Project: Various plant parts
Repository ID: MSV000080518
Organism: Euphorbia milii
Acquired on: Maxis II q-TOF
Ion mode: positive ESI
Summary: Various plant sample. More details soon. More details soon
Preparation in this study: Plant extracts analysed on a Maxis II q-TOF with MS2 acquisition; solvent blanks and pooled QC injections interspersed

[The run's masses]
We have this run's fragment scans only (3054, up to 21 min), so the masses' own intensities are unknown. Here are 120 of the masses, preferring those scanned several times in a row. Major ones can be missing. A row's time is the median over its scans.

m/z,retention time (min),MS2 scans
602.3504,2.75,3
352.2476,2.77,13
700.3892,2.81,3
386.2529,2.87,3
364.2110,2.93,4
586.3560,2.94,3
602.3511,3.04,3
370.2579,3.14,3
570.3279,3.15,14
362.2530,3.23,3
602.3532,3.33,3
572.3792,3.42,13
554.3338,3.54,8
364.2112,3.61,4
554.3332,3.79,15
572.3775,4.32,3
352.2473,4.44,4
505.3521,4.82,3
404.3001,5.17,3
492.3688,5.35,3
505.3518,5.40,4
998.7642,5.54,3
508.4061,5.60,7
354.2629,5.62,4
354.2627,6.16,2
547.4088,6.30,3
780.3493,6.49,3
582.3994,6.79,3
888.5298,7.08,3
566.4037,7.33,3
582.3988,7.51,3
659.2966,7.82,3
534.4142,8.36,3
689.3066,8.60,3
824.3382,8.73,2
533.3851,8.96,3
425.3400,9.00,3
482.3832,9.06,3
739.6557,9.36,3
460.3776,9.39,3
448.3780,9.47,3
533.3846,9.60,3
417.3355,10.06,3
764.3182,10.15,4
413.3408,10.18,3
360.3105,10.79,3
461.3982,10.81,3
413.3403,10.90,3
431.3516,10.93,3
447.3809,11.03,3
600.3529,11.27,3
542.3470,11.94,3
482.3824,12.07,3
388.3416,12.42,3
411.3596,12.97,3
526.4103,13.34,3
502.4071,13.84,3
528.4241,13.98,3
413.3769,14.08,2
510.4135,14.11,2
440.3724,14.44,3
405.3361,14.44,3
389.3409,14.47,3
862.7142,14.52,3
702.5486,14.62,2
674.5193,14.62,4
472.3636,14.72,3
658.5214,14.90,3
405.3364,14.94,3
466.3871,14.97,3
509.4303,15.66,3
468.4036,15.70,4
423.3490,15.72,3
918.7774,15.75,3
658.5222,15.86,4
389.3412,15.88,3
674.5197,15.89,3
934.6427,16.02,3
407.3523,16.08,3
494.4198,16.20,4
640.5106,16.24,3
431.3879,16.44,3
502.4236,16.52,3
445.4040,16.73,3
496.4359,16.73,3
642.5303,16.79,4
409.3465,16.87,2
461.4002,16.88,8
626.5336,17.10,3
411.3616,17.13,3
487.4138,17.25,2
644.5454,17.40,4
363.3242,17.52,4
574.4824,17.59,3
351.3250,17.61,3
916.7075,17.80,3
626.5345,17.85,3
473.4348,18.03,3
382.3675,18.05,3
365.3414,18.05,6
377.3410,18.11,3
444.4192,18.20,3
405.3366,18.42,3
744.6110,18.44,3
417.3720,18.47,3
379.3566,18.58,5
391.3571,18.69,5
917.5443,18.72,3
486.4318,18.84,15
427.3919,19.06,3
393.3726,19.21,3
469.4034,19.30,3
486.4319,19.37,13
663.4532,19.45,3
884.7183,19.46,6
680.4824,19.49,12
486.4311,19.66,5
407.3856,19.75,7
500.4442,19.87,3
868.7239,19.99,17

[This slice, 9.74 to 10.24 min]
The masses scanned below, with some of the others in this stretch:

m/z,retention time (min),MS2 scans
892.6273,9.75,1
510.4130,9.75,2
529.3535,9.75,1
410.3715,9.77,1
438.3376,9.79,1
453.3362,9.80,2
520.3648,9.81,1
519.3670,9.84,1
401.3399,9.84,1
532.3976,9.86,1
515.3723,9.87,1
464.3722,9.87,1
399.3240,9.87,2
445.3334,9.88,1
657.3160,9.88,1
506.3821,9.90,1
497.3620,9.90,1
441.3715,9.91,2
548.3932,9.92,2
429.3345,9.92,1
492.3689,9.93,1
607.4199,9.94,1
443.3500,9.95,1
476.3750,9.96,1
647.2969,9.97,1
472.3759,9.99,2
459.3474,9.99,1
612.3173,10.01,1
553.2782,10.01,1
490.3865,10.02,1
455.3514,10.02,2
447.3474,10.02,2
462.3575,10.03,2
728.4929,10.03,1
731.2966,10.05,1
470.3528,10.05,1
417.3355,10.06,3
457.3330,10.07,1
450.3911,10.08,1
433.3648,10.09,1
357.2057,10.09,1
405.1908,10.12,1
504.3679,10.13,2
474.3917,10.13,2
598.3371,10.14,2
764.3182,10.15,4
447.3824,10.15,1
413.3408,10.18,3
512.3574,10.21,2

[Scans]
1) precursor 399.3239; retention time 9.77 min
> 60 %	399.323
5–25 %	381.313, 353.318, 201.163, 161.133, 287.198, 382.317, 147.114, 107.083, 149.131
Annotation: Best ion formula, uncertain: C27H43O2+. Confidence 0.79.
Assigned peaks: 201.163 = C15H21+ loss of C12H22O2 | 287.198 = C19H27O2+ loss of C8H16 | 353.318 = C26H41+ loss of CH2O2 | 381.313 = C27H41O+ loss of H2O | 399.323 = C27H43O2+ (precursor)

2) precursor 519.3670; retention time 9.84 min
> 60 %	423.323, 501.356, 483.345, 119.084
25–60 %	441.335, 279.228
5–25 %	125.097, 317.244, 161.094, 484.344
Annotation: Best ion formula, uncertain: C31H51O6+. Confidence 0.81.
Assigned peaks: 119.084 = C9H11+ | 125.097 = C8H13O+ | 279.228 = C18H31O2+ | 317.244 = C21H33O2+ | 423.323 = C29H43O2+ | 441.335 = C29H45O3+ loss of C2H6O3 | 483.345 = C31H47O4+ loss of 2 H2O | 501.356 = C31H49O5+ loss of H2O

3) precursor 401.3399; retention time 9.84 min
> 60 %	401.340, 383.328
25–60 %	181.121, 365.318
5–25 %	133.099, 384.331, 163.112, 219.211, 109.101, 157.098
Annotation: Composition C27H45O2+; not identified further. Confidence 1.00.
Assigned peaks: 109.101 = C8H13+ | 163.112 = C11H15O+ | 181.121 = C11H17O2+ | 219.211 = C16H27+ loss of C11H18O2 | 365.318 = C27H41+ loss of 2 H2O | 383.328 = C27H43O+ loss of H2O | 401.340 = C27H45O2+ (precursor)

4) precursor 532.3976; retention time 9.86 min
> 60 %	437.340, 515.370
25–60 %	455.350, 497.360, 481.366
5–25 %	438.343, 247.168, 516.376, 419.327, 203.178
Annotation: Ion C32H54NO5+, likely [M+NH4]+ of C32H50O5; structure open. Confidence 0.94.
Assigned peaks: 203.178 = C15H23+ | 247.168 = C16H23O2+ | 419.327 = C30H43O+ | 437.340 = C30H45O2+ | 455.350 = C30H47O3+ loss of C2H7NO2 | 497.360 = C32H49O4+ loss of H2O + NH3 | 515.370 = C32H51O5+ loss of NH3

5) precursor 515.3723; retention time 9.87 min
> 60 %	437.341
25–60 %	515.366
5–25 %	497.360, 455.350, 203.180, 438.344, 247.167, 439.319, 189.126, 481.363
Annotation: Ion C32H51O5+, likely [M+H]+ of C32H50O5; structure open. Confidence 0.85.
Assigned peaks: 189.126 = C13H17O+ | 203.180 = C15H23+ | 247.167 = C16H23O2+ | 437.341 = C30H45O2+ loss of C2H6O3 | 439.319 = C29H43O3+ loss of C3H8O2 | 455.350 = C30H47O3+ loss of C2H4O2 | 497.360 = C32H49O4+ loss of H2O | 515.366 = C32H51O5+ (precursor)

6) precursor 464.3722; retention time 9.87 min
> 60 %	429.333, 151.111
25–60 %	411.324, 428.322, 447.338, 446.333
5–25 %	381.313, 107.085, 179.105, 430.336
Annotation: Best ion formula, uncertain: C28H50NO4+. Confidence 0.69.
Assigned peaks: 107.085 = C8H11+ | 151.111 = C10H15O+ | 179.105 = C11H15O2+ | 381.313 = C27H41O+ | 411.324 = C28H43O2+ loss of 2 H2O + NH3 | 429.333 = C28H45O3+ loss of H2O + NH3

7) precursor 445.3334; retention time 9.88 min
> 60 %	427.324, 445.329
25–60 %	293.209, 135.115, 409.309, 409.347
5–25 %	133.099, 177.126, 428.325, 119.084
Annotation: Best ion formula, uncertain: C28H45O4+. Confidence 0.62.
Assigned peaks: 119.084 = C9H11+ | 135.115 = C10H15+ | 177.126 = C12H17O+ | 293.209 = C18H29O3+ loss of C10H16O | 409.309 = C28H41O2+ loss of 2 H2O | 427.324 = C28H43O3+ loss of H2O | 445.329 = C28H45O4+ (precursor)

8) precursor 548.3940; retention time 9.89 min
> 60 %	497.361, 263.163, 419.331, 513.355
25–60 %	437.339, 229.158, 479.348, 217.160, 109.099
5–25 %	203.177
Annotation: Ion C32H54NO6+, likely [M+NH4]+ of C32H50O6; structure open. Confidence 0.92.
Assigned peaks: 203.177 = C15H23+ | 217.160 = C15H21O+ | 229.158 = C16H21O+ | 263.163 = C16H23O3+ | 419.331 = C30H43O+ | 437.339 = C30H45O2+ | 513.355 = C32H49O5+ loss of H2O + NH3

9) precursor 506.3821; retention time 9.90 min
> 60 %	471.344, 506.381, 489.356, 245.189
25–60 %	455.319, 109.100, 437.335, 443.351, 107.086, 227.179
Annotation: Best ion formula, uncertain: C30H52NO5+. Confidence 0.54.
Assigned peaks: 107.086 = C8H11+ | 109.100 = C8H13+ | 227.179 = C17H23+ | 245.189 = C17H25O+ | 443.351 = C29H47O3+ loss of CH5NO2 | 471.344 = C30H47O4+ loss of H2O + NH3 | 489.356 = C30H49O5+ loss of NH3 | 506.381 = C30H52NO5+ (precursor)

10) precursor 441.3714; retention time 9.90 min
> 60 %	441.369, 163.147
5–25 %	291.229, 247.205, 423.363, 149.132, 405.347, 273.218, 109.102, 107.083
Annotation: Best ion formula, uncertain: C30H49O2+. Confidence 0.84.
Assigned peaks: 109.102 = C8H13+ | 163.147 = C12H19+ | 247.205 = C17H27O+ loss of C13H22O | 273.218 = C19H29O+ loss of C11H20O | 291.229 = C19H31O2+ loss of C11H18 | 405.347 = C30H45+ loss of 2 H2O | 423.363 = C30H47O+ loss of H2O | 441.369 = C30H49O2+ (precursor)

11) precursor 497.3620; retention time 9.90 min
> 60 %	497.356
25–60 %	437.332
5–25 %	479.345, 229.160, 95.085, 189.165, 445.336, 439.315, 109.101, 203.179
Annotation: Best ion formula, uncertain: C32H49O4+. Confidence 0.54.
Assigned peaks: 95.085 = C7H11+ | 109.101 = C8H13+ | 189.165 = C14H21+ | 203.179 = C15H23+ | 229.160 = C16H21O+ | 439.315 = C29H43O3+ loss of C3H6O | 445.336 = C28H45O4+ loss of C4H4 | 479.345 = C32H47O3+ loss of H2O | 497.356 = C32H49O4+ (precursor)

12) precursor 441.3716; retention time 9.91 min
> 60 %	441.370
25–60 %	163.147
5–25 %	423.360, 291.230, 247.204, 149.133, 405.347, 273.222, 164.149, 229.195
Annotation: Best ion formula, uncertain: C30H49O2+. Confidence 0.84.
Assigned peaks: 163.147 = C12H19+ | 229.195 = C17H25+ | 247.204 = C17H27O+ loss of C13H22O | 273.222 = C19H29O+ loss of C11H20O | 291.230 = C19H31O2+ loss of C11H18 | 405.347 = C30H45+ loss of 2 H2O | 423.360 = C30H47O+ loss of H2O | 441.370 = C30H49O2+ (precursor)

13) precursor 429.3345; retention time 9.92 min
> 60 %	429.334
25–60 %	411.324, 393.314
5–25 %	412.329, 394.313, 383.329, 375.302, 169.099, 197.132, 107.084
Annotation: Composition C28H45O3+; not identified further. Confidence 0.99.
Assigned peaks: 107.084 = C8H11+ | 169.099 = C13H13+ | 197.132 = C15H17+ | 375.302 = C28H39+ loss of 3 H2O | 383.329 = C27H43O+ loss of CH2O2 | 393.314 = C28H41O+ loss of 2 H2O | 411.324 = C28H43O2+ loss of H2O | 429.334 = C28H45O3+ (precursor)

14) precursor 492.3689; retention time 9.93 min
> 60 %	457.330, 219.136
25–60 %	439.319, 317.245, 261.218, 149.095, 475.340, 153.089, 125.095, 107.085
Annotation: Best ion formula, uncertain: C29H50NO5+. Confidence 0.57.
Assigned peaks: 107.085 = C8H11+ | 125.095 = C8H13O+ | 149.095 = C10H13O+ | 153.089 = C9H13O2+ | 219.136 = C14H19O2+ | 261.218 = C18H29O+ | 317.245 = C21H33O2+ loss of C8H17NO3 | 439.319 = C29H43O3+ loss of 2 H2O + NH3 | 457.330 = C29H45O4+ loss of H2O + NH3 | 475.340 = C29H47O5+ loss of NH3

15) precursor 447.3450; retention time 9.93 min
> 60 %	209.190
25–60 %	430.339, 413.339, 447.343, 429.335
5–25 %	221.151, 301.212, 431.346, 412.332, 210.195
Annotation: Best ion formula, uncertain: C28H47O4+. Confidence 0.80.
Assigned peaks: 209.190 = C14H25O+ | 221.151 = C14H21O2+ | 429.335 = C28H45O3+ loss of H2O | 447.343 = C28H47O4+ (precursor)

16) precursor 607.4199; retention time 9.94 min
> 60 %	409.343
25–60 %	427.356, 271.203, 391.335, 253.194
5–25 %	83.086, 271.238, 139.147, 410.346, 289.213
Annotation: Best ion formula, uncertain: C35H59O8+. Confidence 0.87. Class: Steroids and steroid derivatives.
Assigned peaks: 83.086 = C6H11+ | 139.147 = C10H19+ | 253.194 = C19H25+ | 271.203 = C19H27O+ | 289.213 = C19H29O2+ | 409.343 = C29H45O+ loss of C6H14O7 | 427.356 = C29H47O2+ loss of C6H12O6

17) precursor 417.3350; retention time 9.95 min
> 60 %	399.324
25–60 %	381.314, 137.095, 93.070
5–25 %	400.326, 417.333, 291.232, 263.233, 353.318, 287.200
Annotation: Composition C27H45O3+; not identified further. Confidence 1.00.
Assigned peaks: 93.070 = C7H9+ | 137.095 = C9H13O+ | 263.233 = C18H31O+ loss of C9H14O2 | 287.200 = C19H27O2+ loss of C8H18O | 291.232 = C19H31O2+ loss of C8H14O | 353.318 = C26H41+ loss of CH2O2 + H2O | 381.314 = C27H41O+ loss of 2 H2O | 399.324 = C27H43O2+ loss of H2O | 417.333 = C27H45O3+ (precursor)

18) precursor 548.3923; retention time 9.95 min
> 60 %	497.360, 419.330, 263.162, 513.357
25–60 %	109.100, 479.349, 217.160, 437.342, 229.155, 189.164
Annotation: Ion C32H54NO6+, likely [M+NH4]+ of C32H50O6; structure open. Confidence 0.91.
Assigned peaks: 109.100 = C8H13+ | 189.164 = C14H21+ | 217.160 = C15H21O+ | 263.162 = C16H23O3+ | 419.330 = C30H43O+ | 437.342 = C30H45O2+ | 513.357 = C32H49O5+ loss of H2O + NH3

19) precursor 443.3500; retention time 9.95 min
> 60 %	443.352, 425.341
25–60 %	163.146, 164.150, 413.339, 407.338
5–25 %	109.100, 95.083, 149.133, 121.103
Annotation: Best ion formula, uncertain: C29H47O3+. Confidence 0.79.
Assigned peaks: 109.100 = C8H13+ | 163.146 = C12H19+ | 413.339 = C28H45O2+ loss of CH2O | 425.341 = C29H45O2+ loss of H2O | 443.352 = C29H47O3+ (precursor)

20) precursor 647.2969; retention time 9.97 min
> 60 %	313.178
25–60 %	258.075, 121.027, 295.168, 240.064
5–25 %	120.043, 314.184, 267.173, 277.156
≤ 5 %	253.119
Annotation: Ion C36H43N2O9+, likely [M+NH4]+ of C36H39NO9; structure open. Confidence 0.98.
Candidates for C36H39NO9 [M+NH4]+, with the chance of each: CC(=O)OC12C(OC(=O)c3ccccc3NC(=O)c3ccccc3O)C(C)C3(O)C4C=C(C)C(=O)C4C(O)C(C)=CC3C1C2(C)C (in silico) 10% | other 90%
Assigned peaks: 120.043 = C7H6NO+ | 121.027 = C7H5O2+ | 240.064 = C14H10NO3+ | 258.075 = C14H12NO4+ | 267.173 = C19H23O+ | 295.168 = C20H23O2+

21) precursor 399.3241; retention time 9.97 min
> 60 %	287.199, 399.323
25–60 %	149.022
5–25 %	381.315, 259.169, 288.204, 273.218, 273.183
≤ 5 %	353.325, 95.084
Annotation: Best ion formula, uncertain: C27H43O2+. Confidence 0.57.
Candidates, with the chance of each: 2,22,25-trideoxyecdysone, CC(C)CCCC(C)C1CCC2(O)C3=CC(=O)C4CC(O)CCC4(C)C3CCC12C as [M+H-H2O]+ 18% | CC(C)CCCC(C)C1C(=O)CC2C3CC=C4CC(=O)CCC4(C)C3CCC21C as [M+H]+ 6% | other 76%
Assigned peaks: 95.084 = C7H11+ | 259.169 = C17H23O2+ loss of C10H20 | 273.183 = C18H25O2+ loss of C9H18 | 273.218 = C19H29O+ loss of C8H14O | 287.199 = C19H27O2+ loss of C8H16 | 381.315 = C27H41O+ loss of H2O | 399.323 = C27H43O2+ (precursor)

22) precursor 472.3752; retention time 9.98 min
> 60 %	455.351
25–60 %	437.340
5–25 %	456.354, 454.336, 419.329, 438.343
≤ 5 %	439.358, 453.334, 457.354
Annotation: Ion C30H50NO3+, likely [M+NH4]+ of C30H46O3; structure open. Confidence 0.97.
Assigned peaks: 419.329 = C30H43O+ loss of 2 H2O + NH3 | 437.340 = C30H45O2+ loss of H2O + NH3 | 455.351 = C30H47O3+ loss of NH3

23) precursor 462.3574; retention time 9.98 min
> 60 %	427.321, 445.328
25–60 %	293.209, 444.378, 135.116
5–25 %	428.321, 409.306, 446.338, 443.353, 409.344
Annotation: Best ion formula, uncertain: C28H48NO4+. Confidence 0.81.
Assigned peaks: 135.116 = C10H15+ | 293.209 = C18H29O3+ loss of C10H19NO | 409.306 = C28H41O2+ loss of 2 H2O + NH3 | 427.321 = C28H43O3+ loss of H2O + NH3 | 445.328 = C28H45O4+ loss of NH3

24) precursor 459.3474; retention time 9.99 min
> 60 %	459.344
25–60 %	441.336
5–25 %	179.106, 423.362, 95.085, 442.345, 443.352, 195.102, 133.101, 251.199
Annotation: Composition C29H47O4+; not identified further. Confidence 0.96.
Assigned peaks: 95.085 = C7H11+ | 179.106 = C11H15O2+ | 195.102 = C11H15O3+ | 251.199 = C16H27O2+ | 441.336 = C29H45O3+ loss of H2O | 459.344 = C29H47O4+ (precursor)

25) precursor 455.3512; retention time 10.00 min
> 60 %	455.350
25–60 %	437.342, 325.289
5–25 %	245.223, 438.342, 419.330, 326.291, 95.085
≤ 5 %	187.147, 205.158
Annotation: Ion C30H47O3+, likely [M+H]+ of C30H46O3; structure open. Confidence 0.75.
Assigned peaks: 95.085 = C7H11+ | 187.147 = C14H19+ | 205.158 = C14H21O+ | 245.223 = C18H29+ | 325.289 = C24H37+ loss of C6H10O3 | 419.330 = C30H43O+ loss of 2 H2O | 437.342 = C30H45O2+ loss of H2O | 455.350 = C30H47O3+ (precursor)

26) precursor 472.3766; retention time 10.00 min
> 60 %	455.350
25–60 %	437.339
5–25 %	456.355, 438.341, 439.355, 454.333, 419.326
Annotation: Ion C30H50NO3+, likely [M+NH4]+ of C30H46O3; structure open. Confidence 0.97.
Assigned peaks: 419.326 = C30H43O+ loss of 2 H2O + NH3 | 437.339 = C30H45O2+ loss of H2O + NH3 | 455.350 = C30H47O3+ loss of NH3

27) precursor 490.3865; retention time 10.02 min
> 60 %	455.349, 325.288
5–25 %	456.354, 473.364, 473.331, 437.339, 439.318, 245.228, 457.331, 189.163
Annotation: Ion C30H52NO4+, likely [M+NH4]+ of C30H48O4; structure open. Confidence 0.97.
Assigned peaks: 189.163 = C14H21+ | 245.228 = C18H29+ | 325.288 = C24H37+ loss of C6H15NO4 | 437.339 = C30H45O2+ loss of 2 H2O + NH3 | 455.349 = C30H47O3+ loss of H2O + NH3 | 473.364 = C30H49O4+ loss of NH3

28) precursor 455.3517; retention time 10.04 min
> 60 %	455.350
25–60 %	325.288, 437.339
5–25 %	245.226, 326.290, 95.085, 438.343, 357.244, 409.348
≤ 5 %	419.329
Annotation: Ion C30H47O3+, likely [M+H]+ of C30H46O3; structure open. Confidence 0.77.
Assigned peaks: 95.085 = C7H11+ | 245.226 = C18H29+ | 325.288 = C24H37+ loss of C6H10O3 | 357.244 = C23H33O3+ loss of C7H14 | 409.348 = C29H45O+ loss of CH2O2 | 419.329 = C30H43O+ loss of 2 H2O | 437.339 = C30H45O2+ loss of H2O | 455.350 = C30H47O3+ (precursor)

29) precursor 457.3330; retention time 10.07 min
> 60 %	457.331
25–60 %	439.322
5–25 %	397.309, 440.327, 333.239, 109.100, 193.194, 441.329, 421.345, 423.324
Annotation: Best ion formula, uncertain: C29H45O4+. Confidence 0.57.
Assigned peaks: 109.100 = C8H13+ | 193.194 = C14H25+ | 333.239 = C21H33O3+ loss of C8H12O | 397.309 = C27H41O2+ loss of C2H4O2 | 439.322 = C29H43O3+ loss of H2O | 457.331 = C29H45O4+ (precursor)

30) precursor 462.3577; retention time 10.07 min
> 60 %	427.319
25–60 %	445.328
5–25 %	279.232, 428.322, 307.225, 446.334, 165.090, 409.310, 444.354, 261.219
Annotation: Best ion formula, uncertain: C28H48NO4+. Confidence 0.86.
Assigned peaks: 165.090 = C10H13O2+ | 261.219 = C18H29O+ | 279.232 = C18H31O2+ loss of C10H17NO2 | 307.225 = C19H31O3+ loss of C9H17NO | 409.310 = C28H41O2+ loss of 2 H2O + NH3 | 427.319 = C28H43O3+ loss of H2O + NH3 | 445.328 = C28H45O4+ loss of NH3

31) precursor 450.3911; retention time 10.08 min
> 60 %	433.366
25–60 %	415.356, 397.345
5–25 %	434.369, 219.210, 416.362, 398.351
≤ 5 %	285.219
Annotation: Ion C28H52NO3+, likely [M+NH4]+ of C28H48O3; structure open. Confidence 0.95.
Assigned peaks: 219.210 = C16H27+ | 397.345 = C28H45O+ loss of 2 H2O + NH3 | 415.356 = C28H47O2+ loss of H2O + NH3 | 433.366 = C28H49O3+ loss of NH3

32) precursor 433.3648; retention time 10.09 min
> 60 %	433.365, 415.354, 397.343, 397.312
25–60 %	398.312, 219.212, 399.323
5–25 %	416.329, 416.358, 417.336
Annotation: Precursor loses H2O to 415.354, 2 H2O to 397.343.

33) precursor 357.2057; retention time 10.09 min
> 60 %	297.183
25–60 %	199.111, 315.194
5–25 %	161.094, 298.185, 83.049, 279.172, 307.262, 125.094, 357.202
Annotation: Composition C22H29O4+; not identified further. Confidence 0.99.
Assigned peaks: 83.049 = C5H7O+ | 125.094 = C8H13O+ | 161.094 = C11H13O+ loss of C11H16O3 | 199.111 = C14H15O+ loss of C8H14O3 | 279.172 = C20H23O+ loss of C2H6O3 | 297.183 = C20H25O2+ loss of C2H4O2 | 315.194 = C20H27O3+ loss of C2H2O | 357.202 = C22H29O4+ (precursor)

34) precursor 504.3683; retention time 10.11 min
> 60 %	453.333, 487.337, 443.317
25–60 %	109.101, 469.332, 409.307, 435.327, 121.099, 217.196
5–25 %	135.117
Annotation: Composition C30H50NO5+; not identified further. Confidence 0.98.
Assigned peaks: 109.101 = C8H13+ | 135.117 = C10H15+ | 217.196 = C16H25+ | 409.307 = C28H41O2+ | 443.317 = C28H43O4+ loss of C2H7NO | 469.332 = C30H45O4+ loss of H2O + NH3 | 487.337 = C30H47O5+ loss of NH3

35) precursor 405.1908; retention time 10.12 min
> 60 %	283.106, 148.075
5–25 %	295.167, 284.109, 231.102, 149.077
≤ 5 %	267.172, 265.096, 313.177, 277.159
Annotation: Reads as metal adduct ion. Confidence 0.57.

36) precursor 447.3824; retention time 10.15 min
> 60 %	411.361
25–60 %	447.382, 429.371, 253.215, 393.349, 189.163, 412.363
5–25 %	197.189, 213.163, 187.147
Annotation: Composition C29H51O3+; not identified further. Confidence 0.97. Class: Steroids and steroid derivatives.
Assigned peaks: 187.147 = C14H19+ | 189.163 = C14H21+ | 197.189 = C13H25O+ | 213.163 = C16H21+ | 253.215 = C16H29O2+ loss of C13H22O | 393.349 = C29H45+ loss of 3 H2O | 411.361 = C29H47O+ loss of 2 H2O | 429.371 = C29H49O2+ loss of H2O | 447.382 = C29H51O3+ (precursor)

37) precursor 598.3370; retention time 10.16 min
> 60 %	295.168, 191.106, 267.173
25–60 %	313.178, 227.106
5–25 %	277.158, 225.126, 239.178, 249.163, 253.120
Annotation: Ion C34H48NO8+, likely [M+NH4]+ of C34H44O8; structure open. Confidence 0.95.
Assigned peaks: 191.106 = C12H15O2+ | 225.126 = C16H17O+ | 227.106 = C15H15O2+ | 239.178 = C18H23+ | 249.163 = C19H21+ | 253.120 = C17H17O2+ | 267.173 = C19H23O+ | 277.158 = C20H21O+ | 295.168 = C20H23O2+ | 313.178 = C20H25O3+

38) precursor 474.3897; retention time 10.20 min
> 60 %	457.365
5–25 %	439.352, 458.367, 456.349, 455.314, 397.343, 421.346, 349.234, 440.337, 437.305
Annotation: Best ion formula, uncertain: C30H52NO3+. A better scan would help confirm this. Confidence 0.79.
Assigned peaks: 397.343 = C28H45O+ loss of C2H7NO2 | 421.346 = C30H45O+ loss of 2 H2O + NH3 | 439.352 = C30H47O2+ loss of H2O + NH3 | 457.365 = C30H49O3+ loss of NH3

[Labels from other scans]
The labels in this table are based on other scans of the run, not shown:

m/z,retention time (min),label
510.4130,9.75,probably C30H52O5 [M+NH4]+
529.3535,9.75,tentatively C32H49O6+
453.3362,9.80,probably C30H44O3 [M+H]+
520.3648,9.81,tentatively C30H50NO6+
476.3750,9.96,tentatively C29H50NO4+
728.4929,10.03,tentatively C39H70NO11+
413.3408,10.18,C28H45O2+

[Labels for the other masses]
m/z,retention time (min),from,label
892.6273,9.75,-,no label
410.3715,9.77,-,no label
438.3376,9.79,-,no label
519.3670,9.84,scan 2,tentatively C31H51O6+
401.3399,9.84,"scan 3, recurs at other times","C27H45O2+ (perhaps background, or a peak's tail)"
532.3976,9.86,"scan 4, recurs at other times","probably C32H50O5 [M+NH4]+ (perhaps background, or a peak's tail)"
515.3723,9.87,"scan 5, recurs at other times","probably C32H50O5 [M+H]+ (perhaps background, or a peak's tail)"
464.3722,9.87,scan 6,tentatively C28H50NO4+
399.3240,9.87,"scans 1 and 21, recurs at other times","tentatively C27H43O2+ (perhaps background, or a peak's tail)"
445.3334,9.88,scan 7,tentatively C28H45O4+
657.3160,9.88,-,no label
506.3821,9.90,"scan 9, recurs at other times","tentatively C30H52NO5+ (perhaps background, or a peak's tail)"
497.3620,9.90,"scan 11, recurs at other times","tentatively C32H49O4+ (perhaps background, or a peak's tail)"
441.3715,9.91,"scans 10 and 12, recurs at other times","tentatively C30H49O2+ (perhaps background, or a peak's tail)"
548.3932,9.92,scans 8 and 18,probably C32H50O6 [M+NH4]+
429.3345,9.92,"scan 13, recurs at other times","C28H45O3+ (perhaps background, or a peak's tail)"
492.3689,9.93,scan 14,tentatively C29H50NO5+
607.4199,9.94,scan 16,tentatively C35H59O8+
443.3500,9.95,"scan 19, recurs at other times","tentatively C29H47O3+ (perhaps background, or a peak's tail)"
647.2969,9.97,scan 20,probably C36H39NO9 [M+NH4]+
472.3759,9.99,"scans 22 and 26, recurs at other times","probably C30H46O3 [M+NH4]+ (perhaps background, or a peak's tail)"
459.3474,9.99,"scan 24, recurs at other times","C29H47O4+ (perhaps background, or a peak's tail)"
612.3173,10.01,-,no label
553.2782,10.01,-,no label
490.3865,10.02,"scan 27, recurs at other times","probably C30H48O4 [M+NH4]+ (perhaps background, or a peak's tail)"
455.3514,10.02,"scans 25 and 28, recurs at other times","probably C30H46O3 [M+H]+ (perhaps background, or a peak's tail)"
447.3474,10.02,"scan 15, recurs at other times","tentatively C28H47O4+ (perhaps background, or a peak's tail)"
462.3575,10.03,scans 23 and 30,tentatively C28H48NO4+
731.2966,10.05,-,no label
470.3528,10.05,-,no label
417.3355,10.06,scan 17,C27H45O3+
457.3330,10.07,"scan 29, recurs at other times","tentatively C29H45O4+ (perhaps background, or a peak's tail)"
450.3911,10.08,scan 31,probably C28H48O3 [M+NH4]+
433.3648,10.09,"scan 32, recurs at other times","no label (perhaps background, or a peak's tail)"
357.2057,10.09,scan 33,C22H29O4+
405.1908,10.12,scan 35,probably a metal adduct ion
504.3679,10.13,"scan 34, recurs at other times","C30H50NO5+ (perhaps background, or a peak's tail)"
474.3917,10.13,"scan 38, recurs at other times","tentatively C30H52NO3+ (perhaps background, or a peak's tail)"
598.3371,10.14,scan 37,probably C34H44O8 [M+NH4]+
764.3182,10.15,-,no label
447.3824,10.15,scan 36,C29H51O3+
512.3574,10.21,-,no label